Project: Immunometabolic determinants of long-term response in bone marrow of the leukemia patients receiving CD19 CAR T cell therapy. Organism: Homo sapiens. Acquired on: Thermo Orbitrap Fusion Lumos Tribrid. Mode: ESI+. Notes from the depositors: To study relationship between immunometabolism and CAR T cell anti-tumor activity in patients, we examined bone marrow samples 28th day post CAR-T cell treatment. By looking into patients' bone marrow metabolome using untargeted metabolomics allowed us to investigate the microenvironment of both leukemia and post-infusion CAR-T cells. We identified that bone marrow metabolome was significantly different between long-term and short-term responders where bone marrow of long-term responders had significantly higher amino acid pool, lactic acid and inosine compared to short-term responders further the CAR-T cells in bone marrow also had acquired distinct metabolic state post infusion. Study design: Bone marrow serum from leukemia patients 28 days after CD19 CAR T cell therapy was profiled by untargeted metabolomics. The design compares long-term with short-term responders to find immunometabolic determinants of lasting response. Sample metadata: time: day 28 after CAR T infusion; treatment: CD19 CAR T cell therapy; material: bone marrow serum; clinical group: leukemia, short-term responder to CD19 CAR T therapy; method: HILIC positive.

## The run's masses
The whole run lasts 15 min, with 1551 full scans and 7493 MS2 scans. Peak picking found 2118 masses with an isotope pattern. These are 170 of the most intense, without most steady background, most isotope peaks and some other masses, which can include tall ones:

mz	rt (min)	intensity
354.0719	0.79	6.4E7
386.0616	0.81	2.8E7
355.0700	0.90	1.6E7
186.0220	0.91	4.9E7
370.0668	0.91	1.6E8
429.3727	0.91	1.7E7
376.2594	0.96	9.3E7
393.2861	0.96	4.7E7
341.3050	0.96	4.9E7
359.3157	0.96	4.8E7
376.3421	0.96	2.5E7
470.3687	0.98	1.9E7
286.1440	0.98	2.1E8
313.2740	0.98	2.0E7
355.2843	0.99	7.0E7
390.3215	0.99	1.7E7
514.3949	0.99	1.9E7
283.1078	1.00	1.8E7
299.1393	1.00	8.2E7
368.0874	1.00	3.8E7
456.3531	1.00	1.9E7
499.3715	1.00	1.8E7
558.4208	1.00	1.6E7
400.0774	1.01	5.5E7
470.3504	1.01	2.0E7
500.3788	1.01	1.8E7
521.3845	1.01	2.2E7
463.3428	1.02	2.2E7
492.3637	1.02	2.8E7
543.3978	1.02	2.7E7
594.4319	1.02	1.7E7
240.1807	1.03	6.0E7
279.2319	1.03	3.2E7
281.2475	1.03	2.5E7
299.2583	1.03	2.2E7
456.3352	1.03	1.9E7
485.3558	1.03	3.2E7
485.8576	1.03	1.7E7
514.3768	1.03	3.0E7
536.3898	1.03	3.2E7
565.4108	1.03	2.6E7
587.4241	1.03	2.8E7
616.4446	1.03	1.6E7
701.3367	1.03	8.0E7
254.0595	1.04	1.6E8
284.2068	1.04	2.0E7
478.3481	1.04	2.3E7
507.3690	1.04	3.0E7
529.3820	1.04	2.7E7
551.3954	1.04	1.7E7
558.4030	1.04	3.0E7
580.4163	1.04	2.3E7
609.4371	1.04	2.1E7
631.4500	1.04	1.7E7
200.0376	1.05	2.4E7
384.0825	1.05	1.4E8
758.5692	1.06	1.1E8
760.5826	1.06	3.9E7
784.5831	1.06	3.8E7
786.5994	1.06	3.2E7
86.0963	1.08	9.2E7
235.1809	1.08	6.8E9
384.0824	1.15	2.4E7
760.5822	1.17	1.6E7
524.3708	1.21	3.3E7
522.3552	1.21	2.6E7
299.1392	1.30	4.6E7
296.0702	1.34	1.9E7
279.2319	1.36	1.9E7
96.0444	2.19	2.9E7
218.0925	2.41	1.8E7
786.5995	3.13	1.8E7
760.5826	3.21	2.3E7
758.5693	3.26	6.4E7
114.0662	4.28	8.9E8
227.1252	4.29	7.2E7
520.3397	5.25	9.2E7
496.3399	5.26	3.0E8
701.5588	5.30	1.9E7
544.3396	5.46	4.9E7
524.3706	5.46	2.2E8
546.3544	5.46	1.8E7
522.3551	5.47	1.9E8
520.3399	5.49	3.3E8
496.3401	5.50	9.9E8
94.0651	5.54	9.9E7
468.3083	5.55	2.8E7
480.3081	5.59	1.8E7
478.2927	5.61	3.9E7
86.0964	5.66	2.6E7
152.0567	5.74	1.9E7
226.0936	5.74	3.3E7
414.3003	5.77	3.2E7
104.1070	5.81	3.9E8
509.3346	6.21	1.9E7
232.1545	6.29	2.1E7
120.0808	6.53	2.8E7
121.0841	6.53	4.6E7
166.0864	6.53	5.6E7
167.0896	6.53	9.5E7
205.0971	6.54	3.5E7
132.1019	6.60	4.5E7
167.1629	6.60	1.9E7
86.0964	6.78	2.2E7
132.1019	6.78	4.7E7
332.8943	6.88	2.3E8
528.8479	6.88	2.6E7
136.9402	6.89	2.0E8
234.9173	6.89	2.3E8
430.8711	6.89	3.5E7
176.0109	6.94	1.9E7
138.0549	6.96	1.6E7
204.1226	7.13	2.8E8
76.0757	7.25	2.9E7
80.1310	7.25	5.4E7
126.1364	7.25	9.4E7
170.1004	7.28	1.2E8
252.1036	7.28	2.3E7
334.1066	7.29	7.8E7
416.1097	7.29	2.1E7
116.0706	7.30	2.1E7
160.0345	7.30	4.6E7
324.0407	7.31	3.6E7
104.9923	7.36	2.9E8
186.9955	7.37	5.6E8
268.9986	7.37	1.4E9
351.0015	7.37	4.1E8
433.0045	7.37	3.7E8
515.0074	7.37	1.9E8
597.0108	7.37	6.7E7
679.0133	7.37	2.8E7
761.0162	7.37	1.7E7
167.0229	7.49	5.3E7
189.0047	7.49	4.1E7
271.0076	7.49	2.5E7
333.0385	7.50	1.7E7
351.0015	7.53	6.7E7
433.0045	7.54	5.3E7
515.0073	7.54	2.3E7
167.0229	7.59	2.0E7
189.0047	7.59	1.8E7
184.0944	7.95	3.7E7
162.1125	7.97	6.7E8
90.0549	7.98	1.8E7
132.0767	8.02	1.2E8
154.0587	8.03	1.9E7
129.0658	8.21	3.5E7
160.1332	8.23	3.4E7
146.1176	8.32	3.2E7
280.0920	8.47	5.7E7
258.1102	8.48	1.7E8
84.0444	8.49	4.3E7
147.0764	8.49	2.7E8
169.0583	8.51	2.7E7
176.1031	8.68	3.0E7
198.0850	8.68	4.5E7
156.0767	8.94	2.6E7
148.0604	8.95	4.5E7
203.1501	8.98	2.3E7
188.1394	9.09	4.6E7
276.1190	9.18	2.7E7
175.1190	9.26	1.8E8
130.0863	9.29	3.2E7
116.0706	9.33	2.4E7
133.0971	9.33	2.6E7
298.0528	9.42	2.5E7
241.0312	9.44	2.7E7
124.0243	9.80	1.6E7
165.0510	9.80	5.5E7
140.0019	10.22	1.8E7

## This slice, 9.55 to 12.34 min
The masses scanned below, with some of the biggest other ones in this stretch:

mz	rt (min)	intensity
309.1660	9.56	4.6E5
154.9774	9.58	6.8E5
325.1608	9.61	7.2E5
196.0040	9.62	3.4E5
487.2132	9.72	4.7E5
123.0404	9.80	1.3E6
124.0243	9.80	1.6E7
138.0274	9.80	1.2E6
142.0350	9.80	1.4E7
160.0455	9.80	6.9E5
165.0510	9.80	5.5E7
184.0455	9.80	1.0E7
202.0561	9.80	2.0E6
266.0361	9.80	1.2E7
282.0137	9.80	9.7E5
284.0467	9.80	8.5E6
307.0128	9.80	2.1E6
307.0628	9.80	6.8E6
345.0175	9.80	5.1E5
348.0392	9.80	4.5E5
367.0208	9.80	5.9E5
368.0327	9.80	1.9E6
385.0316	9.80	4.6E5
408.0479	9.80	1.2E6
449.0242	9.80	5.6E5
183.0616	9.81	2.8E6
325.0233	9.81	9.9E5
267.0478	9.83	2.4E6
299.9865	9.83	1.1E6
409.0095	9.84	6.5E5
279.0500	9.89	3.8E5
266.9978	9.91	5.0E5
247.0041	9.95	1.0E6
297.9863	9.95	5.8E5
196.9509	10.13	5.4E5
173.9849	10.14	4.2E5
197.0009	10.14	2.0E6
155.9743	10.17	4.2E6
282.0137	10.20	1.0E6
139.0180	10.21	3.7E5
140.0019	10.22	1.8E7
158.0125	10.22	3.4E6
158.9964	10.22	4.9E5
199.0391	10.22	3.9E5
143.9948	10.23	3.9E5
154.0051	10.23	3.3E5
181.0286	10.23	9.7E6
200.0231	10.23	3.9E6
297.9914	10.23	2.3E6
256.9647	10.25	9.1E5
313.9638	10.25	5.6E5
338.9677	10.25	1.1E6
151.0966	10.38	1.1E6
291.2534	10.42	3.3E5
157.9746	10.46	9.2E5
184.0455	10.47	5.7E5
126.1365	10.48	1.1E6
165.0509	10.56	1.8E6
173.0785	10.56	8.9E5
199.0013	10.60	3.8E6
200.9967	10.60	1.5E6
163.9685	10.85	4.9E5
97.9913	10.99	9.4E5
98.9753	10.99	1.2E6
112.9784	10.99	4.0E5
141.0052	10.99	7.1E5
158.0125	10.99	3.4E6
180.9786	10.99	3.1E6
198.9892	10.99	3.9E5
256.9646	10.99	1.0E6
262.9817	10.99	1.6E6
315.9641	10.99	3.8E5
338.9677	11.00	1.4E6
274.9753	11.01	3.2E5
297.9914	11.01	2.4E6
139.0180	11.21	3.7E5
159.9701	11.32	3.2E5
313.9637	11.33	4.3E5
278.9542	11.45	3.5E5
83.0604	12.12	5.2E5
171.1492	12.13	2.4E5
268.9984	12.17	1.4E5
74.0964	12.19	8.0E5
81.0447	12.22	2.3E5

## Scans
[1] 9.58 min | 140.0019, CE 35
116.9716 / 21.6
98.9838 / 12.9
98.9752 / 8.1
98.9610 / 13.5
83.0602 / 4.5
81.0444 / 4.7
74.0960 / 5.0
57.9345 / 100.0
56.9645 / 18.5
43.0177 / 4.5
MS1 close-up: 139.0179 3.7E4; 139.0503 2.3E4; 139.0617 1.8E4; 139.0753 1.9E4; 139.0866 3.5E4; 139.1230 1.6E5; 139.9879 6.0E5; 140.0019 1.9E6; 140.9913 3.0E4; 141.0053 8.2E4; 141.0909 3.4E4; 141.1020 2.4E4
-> Reads as inorganic or metal-containing ion. Confidence 0.80.

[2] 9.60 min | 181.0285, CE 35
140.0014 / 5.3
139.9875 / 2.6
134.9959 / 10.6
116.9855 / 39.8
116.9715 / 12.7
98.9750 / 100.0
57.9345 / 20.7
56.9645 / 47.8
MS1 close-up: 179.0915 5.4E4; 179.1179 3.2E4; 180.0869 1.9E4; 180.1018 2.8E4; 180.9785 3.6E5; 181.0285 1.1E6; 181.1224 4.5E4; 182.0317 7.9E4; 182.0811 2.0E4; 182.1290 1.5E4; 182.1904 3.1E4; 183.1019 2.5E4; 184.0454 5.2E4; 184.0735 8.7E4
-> Reads as inorganic or metal-containing ion. Confidence 0.80.

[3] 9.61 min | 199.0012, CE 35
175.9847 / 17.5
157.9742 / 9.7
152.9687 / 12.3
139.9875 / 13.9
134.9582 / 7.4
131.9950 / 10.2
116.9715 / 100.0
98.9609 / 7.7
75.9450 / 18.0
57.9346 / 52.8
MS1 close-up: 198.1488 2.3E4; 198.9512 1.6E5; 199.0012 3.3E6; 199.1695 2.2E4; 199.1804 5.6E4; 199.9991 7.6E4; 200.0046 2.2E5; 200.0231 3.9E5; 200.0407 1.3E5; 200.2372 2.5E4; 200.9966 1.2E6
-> Reads as inorganic or metal-containing ion. Confidence 0.80.

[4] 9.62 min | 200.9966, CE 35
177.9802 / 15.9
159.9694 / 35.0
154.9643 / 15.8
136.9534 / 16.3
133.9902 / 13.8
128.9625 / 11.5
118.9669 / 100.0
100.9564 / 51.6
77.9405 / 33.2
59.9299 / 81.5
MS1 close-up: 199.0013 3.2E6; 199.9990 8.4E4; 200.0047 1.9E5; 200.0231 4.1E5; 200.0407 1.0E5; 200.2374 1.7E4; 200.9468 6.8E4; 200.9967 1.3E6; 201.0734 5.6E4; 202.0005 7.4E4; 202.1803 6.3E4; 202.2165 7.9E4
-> Reads as inorganic or metal-containing ion. Confidence 0.80.

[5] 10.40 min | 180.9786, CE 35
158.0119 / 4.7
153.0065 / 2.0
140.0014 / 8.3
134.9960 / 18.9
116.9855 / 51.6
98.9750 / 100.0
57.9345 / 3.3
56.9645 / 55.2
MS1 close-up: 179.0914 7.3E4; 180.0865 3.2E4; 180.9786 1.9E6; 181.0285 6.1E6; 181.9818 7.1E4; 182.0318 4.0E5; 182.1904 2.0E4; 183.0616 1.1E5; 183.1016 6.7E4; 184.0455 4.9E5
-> Likely calcium adduct ion: CaC4H3N3O3+. Confidence 0.65. The spectrum may be mixed.

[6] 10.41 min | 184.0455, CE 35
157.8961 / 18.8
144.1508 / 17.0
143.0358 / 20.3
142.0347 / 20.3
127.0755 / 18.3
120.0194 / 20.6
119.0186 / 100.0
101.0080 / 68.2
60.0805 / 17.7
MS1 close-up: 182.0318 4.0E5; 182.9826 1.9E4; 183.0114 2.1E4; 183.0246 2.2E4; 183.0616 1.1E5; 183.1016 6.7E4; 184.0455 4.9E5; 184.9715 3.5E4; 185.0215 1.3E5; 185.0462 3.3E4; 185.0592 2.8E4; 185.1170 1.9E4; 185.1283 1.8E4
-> Precursor loses C2H2O to 142.0347.

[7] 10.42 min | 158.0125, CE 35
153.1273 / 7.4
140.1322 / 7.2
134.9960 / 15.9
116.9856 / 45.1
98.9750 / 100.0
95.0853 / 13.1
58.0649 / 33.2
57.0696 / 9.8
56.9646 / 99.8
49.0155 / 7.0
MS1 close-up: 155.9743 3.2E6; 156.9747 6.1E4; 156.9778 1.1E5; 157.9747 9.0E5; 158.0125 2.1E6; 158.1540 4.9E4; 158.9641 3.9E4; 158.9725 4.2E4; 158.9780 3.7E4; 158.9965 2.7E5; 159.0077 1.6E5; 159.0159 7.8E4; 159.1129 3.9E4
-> Reads as inorganic or metal-containing ion. Confidence 0.80.

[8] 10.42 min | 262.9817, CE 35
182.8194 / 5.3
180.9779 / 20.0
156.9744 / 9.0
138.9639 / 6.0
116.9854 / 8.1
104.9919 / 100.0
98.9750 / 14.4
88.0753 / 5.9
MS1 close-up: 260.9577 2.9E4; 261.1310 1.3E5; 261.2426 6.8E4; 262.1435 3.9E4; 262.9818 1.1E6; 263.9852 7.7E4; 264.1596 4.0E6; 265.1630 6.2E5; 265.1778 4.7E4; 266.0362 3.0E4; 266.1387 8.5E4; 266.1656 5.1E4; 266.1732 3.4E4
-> Reads as inorganic or metal-containing ion. A better scan would help confirm this. Confidence 0.78.

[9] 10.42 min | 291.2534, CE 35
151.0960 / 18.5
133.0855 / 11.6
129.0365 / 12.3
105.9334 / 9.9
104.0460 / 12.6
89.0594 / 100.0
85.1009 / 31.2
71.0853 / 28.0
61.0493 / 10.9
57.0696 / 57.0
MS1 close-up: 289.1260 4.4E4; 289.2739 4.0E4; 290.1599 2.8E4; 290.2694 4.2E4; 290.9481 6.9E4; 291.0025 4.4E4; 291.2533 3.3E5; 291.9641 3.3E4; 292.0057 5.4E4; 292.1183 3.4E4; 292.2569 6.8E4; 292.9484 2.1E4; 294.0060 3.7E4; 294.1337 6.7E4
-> [M+H]+ of C16H34O4; probably 2-[2-(2-decoxyethoxy)ethoxy]ethanol, CCCCCCCCCCOCCOCCOCCO or a near isomer. Confidence 0.72.
Assigned peaks: 57.0696 C4H9+; 71.0853 C5H11+; 85.1009 C6H13+; 151.0960 C6H15O4+ loss of C10H20

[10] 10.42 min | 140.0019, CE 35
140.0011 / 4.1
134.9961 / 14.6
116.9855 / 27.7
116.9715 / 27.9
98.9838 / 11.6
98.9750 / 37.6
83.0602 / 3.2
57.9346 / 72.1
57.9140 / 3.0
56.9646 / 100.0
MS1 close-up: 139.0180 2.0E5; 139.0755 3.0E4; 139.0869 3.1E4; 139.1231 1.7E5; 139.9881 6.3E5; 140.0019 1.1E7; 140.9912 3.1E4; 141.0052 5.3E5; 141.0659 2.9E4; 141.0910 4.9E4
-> Reads as inorganic or metal-containing ion. Confidence 0.80.

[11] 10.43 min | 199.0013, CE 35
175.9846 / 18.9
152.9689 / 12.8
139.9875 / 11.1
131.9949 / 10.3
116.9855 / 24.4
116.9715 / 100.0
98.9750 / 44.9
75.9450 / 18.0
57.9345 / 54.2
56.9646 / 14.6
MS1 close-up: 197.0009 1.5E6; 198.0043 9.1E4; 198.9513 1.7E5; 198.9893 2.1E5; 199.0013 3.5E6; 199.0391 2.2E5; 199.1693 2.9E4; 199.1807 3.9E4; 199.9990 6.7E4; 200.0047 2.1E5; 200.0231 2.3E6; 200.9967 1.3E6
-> Reads as inorganic or metal-containing ion. Confidence 0.80.

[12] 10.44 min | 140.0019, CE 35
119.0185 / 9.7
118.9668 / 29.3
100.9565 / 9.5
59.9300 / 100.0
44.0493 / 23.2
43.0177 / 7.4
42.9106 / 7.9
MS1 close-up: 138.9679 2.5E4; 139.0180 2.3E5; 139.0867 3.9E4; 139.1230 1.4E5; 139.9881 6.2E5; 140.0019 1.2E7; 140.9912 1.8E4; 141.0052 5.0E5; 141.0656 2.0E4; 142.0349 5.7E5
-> Reads as inorganic or metal-containing ion. Confidence 0.80.

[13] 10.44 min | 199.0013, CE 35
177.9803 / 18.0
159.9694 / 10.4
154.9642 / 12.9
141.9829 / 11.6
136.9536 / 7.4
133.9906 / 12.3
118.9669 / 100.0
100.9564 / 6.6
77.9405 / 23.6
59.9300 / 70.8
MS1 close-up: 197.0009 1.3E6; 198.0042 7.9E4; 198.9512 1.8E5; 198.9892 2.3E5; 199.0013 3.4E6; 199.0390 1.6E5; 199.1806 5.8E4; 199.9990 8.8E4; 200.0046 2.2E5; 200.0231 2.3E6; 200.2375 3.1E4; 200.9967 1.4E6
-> Reads as inorganic or metal-containing ion. Confidence 0.80.

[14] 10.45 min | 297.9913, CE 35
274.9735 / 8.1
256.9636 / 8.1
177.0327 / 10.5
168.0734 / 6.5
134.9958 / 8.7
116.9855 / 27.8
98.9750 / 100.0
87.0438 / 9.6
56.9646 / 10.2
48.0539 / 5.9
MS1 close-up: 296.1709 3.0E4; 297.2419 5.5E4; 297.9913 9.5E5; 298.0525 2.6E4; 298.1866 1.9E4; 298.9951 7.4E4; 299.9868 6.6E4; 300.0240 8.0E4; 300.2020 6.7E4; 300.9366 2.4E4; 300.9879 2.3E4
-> Reads as inorganic or metal-containing ion. Confidence 0.80.

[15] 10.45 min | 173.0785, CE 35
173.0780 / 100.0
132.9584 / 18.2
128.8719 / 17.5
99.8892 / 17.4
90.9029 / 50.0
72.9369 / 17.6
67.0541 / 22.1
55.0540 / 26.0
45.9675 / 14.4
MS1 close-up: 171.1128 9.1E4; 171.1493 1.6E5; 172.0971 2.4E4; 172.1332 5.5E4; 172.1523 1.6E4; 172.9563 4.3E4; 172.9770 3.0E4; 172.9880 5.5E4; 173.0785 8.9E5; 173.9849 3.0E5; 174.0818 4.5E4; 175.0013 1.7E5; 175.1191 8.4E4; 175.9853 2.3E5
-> Ion formula probably C6H14NaO4+. A better scan would help confirm this.

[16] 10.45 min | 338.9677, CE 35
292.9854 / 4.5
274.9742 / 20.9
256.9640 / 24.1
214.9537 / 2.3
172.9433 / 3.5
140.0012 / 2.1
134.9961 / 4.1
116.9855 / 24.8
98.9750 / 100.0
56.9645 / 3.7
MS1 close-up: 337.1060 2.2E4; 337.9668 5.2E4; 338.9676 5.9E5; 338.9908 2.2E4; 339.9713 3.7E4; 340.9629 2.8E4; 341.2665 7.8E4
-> Reads as inorganic or metal-containing ion. Confidence 0.80.

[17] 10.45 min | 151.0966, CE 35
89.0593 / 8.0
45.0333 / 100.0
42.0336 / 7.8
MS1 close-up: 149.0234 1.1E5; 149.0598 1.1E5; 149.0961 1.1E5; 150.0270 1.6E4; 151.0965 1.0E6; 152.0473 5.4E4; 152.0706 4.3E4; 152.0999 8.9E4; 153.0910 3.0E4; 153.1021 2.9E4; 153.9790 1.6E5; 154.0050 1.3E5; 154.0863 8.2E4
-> Likely Triethylene glycol, OCCOCCOCCO (C6H14O4, [M+H]+). Confidence 0.77. Class: Organooxygen compounds.
Possible structures for C6H14O4 [M+H]+ (probability): Triethylene glycol, OCCOCCOCCO 77%; not listed 23%
Assigned peaks: 45.0333 C2H5O+ loss of C4H10O3; 89.0593 C4H9O2+ (*CCOCCO)

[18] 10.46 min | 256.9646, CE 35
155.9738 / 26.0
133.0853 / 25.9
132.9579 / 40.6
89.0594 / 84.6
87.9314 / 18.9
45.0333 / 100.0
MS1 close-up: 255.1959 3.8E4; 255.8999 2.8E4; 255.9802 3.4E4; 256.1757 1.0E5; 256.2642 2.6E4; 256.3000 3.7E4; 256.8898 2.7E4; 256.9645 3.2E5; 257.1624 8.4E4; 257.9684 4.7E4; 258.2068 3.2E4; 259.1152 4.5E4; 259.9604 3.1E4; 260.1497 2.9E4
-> Fragments with one fitting formula: 45.0333 C2H5O+.

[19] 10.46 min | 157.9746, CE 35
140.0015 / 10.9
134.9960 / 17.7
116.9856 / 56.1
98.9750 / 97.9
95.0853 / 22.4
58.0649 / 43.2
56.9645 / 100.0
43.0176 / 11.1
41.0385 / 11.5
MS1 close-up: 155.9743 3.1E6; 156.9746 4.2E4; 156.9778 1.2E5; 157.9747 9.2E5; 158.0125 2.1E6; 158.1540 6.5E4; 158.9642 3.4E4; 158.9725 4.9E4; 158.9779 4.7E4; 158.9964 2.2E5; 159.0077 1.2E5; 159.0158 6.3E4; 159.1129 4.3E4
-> Reads as inorganic or metal-containing ion. Confidence 0.80. The spectrum may be mixed.

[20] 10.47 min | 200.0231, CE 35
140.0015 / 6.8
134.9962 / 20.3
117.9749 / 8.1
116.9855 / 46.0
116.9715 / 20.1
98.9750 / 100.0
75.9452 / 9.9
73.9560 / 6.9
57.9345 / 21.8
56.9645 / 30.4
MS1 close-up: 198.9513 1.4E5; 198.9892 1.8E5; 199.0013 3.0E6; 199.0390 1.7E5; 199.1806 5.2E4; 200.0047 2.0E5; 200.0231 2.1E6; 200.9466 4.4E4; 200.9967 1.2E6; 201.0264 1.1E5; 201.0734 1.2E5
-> Reads as inorganic or metal-containing ion. Confidence 0.80.

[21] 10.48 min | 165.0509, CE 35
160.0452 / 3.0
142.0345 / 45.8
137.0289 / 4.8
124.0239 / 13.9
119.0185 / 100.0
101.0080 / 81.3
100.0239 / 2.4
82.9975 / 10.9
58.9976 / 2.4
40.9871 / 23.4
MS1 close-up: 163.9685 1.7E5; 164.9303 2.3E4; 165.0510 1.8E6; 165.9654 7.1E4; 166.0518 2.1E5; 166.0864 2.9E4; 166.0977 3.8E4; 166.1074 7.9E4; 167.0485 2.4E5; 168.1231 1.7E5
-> Likely magnesium adduct ion: MgC6H9N2O2+. Confidence 0.65.

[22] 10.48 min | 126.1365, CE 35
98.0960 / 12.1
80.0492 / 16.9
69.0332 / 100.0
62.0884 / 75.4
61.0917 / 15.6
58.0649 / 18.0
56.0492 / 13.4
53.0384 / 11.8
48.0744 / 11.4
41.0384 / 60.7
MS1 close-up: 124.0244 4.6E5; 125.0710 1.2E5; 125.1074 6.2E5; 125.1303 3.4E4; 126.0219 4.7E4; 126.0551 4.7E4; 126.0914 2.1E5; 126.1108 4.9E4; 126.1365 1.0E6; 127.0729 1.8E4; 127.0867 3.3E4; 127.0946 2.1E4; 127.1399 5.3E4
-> Not annotated.

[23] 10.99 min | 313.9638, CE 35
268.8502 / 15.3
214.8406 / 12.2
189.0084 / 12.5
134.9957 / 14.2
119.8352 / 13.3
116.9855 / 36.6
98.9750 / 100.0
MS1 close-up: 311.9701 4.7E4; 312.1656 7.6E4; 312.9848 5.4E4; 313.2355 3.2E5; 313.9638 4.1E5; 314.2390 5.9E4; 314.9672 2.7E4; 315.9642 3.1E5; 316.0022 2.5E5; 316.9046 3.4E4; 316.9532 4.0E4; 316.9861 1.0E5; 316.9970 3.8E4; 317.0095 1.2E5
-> Reads as inorganic or metal-containing ion. A better scan would help confirm this. Confidence 0.78.

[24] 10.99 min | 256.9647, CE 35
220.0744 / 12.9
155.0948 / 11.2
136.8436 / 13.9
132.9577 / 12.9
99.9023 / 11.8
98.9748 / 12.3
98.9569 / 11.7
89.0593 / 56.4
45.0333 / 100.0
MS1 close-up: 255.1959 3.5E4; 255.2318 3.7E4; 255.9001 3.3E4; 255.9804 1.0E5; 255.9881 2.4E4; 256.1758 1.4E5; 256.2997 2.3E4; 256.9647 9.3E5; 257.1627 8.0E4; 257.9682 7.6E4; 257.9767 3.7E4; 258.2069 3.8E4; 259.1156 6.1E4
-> Fragments with one fitting formula: 45.0333 C2H5O+.

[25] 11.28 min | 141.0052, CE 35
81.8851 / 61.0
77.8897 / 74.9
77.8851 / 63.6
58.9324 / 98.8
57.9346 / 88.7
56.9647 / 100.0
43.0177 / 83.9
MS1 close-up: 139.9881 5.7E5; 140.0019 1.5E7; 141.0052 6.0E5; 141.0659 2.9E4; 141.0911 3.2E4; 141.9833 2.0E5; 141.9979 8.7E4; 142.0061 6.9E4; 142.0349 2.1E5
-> Reads as inorganic or metal-containing ion. Confidence 0.65.

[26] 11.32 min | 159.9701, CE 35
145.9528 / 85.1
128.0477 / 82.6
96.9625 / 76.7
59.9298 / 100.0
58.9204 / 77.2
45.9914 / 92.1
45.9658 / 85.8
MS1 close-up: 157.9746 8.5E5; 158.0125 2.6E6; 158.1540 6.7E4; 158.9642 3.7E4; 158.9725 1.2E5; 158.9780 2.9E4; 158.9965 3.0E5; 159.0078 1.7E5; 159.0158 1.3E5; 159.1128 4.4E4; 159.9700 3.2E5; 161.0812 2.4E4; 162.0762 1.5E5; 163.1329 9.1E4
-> Reads as inorganic or metal-containing ion. Confidence 0.65.

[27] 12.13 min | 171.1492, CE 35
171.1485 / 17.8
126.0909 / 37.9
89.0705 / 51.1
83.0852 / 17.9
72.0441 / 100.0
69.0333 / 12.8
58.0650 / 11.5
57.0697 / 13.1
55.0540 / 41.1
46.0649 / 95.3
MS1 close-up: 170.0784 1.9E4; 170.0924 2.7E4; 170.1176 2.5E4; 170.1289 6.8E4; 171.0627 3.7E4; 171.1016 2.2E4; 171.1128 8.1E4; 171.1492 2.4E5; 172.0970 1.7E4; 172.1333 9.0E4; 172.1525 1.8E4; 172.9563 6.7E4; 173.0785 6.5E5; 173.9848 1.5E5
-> Tentatively 3-Cyclohexyl-1,1-dimethylurea, CN(C)C(=O)NC1CCCCC1 (C9H18N2O, [M+H]+). Confidence 0.68.
Possible structures for C9H18N2O [M+H]+ (probability): 3-Cyclohexyl-1,1-dimethylurea, CN(C)C(=O)NC1CCCCC1 68%; not listed 32%
Assigned peaks: 46.0649 C2H8N+ loss of C7H11NO; 55.0540 C4H7+ loss of C5H12N2O; 57.0697 C4H9+ loss of C5H10N2O; 58.0650 C3H8N+ loss of C6H11NO; 69.0333 C4H5O+ loss of C5H14N2; 72.0441 C3H6NO+ loss of C6H13N; 83.0852 C6H11+ loss of C3H8N2O; 89.0705 C3H9N2O+ loss of C6H10; 126.0909 C7H12NO+ loss of C2H7N; 171.1485 C9H19N2O+ (precursor)

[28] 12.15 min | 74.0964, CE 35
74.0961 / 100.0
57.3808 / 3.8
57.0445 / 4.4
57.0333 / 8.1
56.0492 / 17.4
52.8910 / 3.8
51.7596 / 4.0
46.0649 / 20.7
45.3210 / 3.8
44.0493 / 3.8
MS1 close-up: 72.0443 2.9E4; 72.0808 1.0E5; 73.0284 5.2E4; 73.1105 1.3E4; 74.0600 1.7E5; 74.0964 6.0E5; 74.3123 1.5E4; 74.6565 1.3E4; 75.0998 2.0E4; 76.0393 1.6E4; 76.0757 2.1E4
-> The ion is C4H12N+.

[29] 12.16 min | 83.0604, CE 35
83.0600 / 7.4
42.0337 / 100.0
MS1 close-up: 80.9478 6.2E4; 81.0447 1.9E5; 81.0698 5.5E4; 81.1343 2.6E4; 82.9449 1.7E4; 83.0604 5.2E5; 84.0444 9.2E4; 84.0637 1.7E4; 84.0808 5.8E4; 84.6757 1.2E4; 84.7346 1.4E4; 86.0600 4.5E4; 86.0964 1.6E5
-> The ion is C4H7N2+. Confidence 0.99.
Assigned peaks: 42.0337 C2H4N+ loss of C2H3N; 83.0600 C4H7N2+ (precursor)

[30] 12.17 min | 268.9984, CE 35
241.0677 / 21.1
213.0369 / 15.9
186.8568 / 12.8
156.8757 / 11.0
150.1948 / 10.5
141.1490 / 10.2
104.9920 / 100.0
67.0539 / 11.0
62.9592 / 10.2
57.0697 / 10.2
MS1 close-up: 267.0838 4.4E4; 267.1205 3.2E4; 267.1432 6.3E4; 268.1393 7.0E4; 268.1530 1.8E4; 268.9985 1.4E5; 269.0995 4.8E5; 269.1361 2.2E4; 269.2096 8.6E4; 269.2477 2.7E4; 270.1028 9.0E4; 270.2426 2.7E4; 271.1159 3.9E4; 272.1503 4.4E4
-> Likely salt cluster ion: C6H9O6Na4+. A better scan would help confirm this. Confidence 0.95. The spectrum may be mixed.

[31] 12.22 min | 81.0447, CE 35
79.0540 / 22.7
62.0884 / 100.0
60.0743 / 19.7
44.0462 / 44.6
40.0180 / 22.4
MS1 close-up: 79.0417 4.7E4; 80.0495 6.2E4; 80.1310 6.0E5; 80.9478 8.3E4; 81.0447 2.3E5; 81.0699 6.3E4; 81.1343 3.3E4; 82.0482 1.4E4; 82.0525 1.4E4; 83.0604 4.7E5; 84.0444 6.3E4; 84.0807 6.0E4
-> The ion is C4H5N2+. A better scan would help confirm this. Some main peaks are unassigned, so the spectrum may be mixed.

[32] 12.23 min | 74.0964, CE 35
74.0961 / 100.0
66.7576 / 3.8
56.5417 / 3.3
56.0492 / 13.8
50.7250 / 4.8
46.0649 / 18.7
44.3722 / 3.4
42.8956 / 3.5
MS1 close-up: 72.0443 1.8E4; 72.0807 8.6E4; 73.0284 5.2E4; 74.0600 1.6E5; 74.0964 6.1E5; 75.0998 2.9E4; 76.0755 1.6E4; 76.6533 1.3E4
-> The ion is C4H12N+.

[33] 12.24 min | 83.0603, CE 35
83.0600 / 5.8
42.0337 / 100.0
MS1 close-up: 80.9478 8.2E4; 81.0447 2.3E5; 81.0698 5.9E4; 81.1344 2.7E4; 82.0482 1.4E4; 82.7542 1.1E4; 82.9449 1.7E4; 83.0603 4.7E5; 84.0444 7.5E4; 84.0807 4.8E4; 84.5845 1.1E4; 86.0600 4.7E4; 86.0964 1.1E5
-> The ion is C4H7N2+. Confidence 0.99.
Assigned peaks: 42.0337 C2H4N+ loss of C2H3N; 83.0600 C4H7N2+ (precursor)

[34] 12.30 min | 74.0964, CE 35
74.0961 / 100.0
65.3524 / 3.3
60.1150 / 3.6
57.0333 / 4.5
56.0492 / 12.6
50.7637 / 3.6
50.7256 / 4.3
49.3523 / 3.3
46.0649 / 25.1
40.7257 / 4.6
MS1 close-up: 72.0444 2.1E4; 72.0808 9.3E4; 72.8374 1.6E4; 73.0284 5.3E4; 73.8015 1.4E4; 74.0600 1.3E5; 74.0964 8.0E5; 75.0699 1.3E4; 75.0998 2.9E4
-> The ion is C4H12N+.

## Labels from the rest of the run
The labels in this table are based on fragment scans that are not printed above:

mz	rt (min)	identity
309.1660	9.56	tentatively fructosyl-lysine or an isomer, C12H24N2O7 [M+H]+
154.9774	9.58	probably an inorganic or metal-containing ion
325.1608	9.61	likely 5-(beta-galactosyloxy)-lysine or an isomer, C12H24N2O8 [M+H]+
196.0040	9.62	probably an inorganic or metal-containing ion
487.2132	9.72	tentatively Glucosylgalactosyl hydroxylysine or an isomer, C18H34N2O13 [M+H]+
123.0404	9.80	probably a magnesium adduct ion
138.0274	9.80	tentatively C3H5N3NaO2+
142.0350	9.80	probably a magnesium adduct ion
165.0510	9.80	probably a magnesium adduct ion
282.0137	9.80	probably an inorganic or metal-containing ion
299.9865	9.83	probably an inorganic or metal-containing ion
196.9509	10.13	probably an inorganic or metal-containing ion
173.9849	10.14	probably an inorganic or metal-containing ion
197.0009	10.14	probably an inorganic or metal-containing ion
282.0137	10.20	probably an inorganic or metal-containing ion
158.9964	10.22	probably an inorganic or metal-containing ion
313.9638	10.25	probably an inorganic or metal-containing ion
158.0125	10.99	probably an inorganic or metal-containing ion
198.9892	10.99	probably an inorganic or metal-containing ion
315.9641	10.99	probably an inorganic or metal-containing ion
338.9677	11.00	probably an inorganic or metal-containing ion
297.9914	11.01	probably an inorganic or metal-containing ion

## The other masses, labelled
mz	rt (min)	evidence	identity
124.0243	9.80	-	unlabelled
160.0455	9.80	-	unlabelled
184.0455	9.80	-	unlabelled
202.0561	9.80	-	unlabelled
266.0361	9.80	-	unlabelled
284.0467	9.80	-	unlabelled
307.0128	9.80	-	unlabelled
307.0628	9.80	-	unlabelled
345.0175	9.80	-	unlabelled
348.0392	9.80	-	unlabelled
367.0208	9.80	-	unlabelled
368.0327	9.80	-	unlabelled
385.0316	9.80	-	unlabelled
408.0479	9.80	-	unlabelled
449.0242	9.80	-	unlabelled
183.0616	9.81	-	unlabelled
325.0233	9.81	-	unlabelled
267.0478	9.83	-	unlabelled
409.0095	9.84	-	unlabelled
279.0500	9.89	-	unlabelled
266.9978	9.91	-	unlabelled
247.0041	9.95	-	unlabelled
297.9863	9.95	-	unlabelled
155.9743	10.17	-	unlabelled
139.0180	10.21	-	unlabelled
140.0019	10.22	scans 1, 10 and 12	probably an inorganic or metal-containing ion
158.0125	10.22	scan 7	probably an inorganic or metal-containing ion
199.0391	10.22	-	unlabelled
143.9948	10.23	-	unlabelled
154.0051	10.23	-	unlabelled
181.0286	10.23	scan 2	probably an inorganic or metal-containing ion
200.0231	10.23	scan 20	probably an inorganic or metal-containing ion
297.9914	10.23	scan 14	probably an inorganic or metal-containing ion
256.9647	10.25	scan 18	unlabelled
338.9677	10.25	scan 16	probably an inorganic or metal-containing ion
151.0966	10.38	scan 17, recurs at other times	likely Triethylene glycol, C6H14O4 [M+H]+, usually a lab contaminant (perhaps background, or a peak's tail)
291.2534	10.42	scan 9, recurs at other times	likely 2-[2-(2-decoxyethoxy)ethoxy]ethanol or an isomer, C16H34O4 [M+H]+, usually a lab contaminant (perhaps background, or a peak's tail)
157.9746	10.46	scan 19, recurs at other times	probably an inorganic or metal-containing ion (perhaps background, or a peak's tail)
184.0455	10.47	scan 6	unlabelled
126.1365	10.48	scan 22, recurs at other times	unlabelled (perhaps background, or a peak's tail)
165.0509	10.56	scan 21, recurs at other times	probably a magnesium adduct ion (perhaps background, or a peak's tail)
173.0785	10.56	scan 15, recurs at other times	tentatively C6H14NaO4+ (perhaps background, or a peak's tail)
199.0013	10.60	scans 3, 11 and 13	probably an inorganic or metal-containing ion
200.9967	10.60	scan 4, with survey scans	probably an isotope peak of 199.0013
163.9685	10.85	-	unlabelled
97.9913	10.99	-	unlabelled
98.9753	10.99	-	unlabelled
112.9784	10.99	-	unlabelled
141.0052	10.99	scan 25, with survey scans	probably an isotope peak of 140.0019
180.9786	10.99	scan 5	probably a calcium adduct ion
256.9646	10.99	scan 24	unlabelled
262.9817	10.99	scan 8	probably an inorganic or metal-containing ion
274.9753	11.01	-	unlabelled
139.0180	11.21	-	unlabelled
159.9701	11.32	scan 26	probably an inorganic or metal-containing ion
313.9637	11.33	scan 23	probably an inorganic or metal-containing ion
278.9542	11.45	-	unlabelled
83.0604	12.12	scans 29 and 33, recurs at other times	C4H7N2+ (perhaps background, or a peak's tail)
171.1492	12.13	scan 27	tentatively 3-Cyclohexyl-1,1-dimethylurea, C9H18N2O [M+H]+
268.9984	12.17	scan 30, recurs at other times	probably a salt cluster ion (perhaps background, or a peak's tail)
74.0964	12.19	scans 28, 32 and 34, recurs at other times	probably C4H12N+ (perhaps background, or a peak's tail)
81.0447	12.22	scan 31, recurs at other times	probably C4H5N2+ (the spectrum may be mixed) (perhaps background, or a peak's tail)